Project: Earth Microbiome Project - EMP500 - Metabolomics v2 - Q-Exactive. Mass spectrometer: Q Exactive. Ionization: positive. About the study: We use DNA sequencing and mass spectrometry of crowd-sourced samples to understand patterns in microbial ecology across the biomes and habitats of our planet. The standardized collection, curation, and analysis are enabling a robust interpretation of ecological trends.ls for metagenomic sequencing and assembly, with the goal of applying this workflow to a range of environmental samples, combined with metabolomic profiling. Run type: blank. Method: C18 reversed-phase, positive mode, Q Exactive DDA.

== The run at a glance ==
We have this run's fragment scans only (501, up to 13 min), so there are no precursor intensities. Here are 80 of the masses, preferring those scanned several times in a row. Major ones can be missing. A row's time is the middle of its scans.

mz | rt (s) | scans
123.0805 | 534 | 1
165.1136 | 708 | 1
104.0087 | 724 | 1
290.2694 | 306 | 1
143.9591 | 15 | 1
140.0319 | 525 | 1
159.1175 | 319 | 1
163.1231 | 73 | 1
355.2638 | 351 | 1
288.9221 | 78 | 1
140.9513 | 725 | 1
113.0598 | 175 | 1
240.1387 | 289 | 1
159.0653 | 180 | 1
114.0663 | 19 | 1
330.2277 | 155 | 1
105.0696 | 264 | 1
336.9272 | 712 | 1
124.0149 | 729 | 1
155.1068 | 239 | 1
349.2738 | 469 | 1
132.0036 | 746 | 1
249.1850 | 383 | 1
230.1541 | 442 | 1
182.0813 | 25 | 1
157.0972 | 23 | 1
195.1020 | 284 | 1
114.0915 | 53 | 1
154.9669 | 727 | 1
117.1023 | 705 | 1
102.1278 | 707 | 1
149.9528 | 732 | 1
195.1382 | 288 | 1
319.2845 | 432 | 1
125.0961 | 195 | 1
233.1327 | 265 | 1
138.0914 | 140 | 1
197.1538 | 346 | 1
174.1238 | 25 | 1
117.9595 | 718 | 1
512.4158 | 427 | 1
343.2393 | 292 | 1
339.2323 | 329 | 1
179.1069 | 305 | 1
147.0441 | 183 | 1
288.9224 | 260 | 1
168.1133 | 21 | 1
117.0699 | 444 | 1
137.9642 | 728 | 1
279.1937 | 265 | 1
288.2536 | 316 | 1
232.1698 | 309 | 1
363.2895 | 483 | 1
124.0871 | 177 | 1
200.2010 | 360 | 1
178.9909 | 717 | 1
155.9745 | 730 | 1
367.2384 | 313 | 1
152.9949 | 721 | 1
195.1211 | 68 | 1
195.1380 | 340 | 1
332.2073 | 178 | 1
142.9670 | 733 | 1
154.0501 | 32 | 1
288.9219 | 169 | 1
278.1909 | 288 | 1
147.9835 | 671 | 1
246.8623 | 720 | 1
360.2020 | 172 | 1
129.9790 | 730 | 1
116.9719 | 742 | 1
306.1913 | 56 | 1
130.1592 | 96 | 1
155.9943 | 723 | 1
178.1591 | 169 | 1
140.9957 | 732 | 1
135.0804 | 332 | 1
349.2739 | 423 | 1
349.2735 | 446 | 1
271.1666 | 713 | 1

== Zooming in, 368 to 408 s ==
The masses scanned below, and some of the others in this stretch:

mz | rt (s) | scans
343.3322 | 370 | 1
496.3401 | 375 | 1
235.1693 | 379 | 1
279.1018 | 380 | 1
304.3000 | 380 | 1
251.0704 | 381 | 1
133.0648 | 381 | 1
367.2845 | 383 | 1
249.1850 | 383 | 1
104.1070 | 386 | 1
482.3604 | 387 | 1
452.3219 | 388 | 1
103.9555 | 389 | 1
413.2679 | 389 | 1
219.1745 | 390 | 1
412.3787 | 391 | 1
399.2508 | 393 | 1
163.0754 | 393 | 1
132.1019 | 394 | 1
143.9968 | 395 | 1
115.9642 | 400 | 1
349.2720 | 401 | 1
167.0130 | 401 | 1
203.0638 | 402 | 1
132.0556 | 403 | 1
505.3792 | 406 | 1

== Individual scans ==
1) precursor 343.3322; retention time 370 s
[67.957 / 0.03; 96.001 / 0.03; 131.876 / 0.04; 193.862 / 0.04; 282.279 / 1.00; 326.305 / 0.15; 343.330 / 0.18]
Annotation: Composition C20H43N2O2+; not identified further. (p = 0.97).
Peaks:
282.279 C18H36NO+ loss of C2H7NO
326.305 C20H40NO2+ loss of NH3
343.330 precursor

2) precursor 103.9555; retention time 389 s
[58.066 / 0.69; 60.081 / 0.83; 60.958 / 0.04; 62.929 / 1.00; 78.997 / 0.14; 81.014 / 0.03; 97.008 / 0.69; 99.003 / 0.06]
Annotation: No formula scored well. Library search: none.

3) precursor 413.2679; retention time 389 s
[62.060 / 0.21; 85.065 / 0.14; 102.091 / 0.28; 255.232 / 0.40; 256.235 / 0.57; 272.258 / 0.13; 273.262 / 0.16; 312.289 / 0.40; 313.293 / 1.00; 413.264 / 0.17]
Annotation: Low-mass fragments fit 102.091 C5H12NO+, 85.065 C5H9O+, 62.060 C2H8NO+. No formula scored well. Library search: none.

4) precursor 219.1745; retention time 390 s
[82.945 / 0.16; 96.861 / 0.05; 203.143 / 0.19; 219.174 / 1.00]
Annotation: Composition C15H23O+; not identified further.

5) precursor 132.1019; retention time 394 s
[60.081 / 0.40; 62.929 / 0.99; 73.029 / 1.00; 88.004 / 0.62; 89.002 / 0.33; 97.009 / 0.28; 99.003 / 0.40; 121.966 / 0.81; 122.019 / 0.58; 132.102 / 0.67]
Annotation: Composition C6H14NO2+; not identified further. Some main peaks are unassigned, so the spectrum may be mixed.

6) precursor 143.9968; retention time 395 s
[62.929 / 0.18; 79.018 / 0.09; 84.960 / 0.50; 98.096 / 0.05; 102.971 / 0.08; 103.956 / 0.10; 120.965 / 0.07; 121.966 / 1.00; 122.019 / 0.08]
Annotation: Likely inorganic or metal-containing ion. This scan alone may not settle the call. (p = 0.67)

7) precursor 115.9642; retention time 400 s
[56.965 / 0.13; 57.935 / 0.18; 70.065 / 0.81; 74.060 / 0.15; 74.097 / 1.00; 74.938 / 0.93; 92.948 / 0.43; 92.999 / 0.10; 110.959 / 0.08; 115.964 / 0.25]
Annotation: Likely inorganic or metal-containing ion. This scan alone may not settle the call. (p = 0.78)

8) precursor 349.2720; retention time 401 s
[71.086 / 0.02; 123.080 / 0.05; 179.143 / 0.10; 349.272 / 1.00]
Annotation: C20H38NaO3+; most likely C20H38O3 as [M+Na]+. No structure assigned. This ion alone may not settle the call. (p = 0.79).
Peaks:
71.086 C5H11+
123.080 C8H11O+
179.143 C12H19O+
349.272 precursor

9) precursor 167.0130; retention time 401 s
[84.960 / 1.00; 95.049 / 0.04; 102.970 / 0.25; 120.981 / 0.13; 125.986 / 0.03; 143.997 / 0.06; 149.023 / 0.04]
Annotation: Likely inorganic or metal-containing ion. (p = 0.80)

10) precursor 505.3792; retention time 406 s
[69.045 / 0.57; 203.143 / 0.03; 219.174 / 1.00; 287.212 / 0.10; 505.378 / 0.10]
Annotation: Composition C33H49N2O2+; not identified further. (p = 0.98).
Peaks:
69.045 C3H5N2+
219.174 C15H23O+
287.212 C18H27N2O+
505.378 precursor

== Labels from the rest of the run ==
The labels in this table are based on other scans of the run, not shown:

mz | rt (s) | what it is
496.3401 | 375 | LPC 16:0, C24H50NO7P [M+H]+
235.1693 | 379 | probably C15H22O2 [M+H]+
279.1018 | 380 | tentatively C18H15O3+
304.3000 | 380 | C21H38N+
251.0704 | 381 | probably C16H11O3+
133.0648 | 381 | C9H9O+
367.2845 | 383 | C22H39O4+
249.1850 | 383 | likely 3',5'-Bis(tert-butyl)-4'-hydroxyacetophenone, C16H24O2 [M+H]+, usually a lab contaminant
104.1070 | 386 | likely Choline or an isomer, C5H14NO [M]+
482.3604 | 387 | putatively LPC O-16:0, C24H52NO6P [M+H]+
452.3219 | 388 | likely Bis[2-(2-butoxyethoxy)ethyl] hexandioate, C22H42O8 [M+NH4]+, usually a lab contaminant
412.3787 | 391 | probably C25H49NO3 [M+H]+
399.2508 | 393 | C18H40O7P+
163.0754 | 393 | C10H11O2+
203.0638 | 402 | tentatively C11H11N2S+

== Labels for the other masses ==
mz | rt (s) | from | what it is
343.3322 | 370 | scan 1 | C20H43N2O2+
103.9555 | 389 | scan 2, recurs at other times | unlabelled (perhaps background, or a peak's tail)
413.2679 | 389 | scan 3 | unlabelled
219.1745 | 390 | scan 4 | probably C15H23O+
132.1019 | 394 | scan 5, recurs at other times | probably C6H14NO2+ (the spectrum may be mixed) (perhaps background, or a peak's tail)
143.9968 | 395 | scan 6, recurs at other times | probably an inorganic or metal-containing ion (perhaps background, or a peak's tail)
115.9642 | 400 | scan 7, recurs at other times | probably an inorganic or metal-containing ion (perhaps background, or a peak's tail)
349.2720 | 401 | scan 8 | probably C20H38O3 [M+Na]+
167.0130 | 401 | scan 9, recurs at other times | probably an inorganic or metal-containing ion (perhaps background, or a peak's tail)
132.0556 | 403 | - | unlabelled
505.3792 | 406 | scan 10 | C33H49N2O2+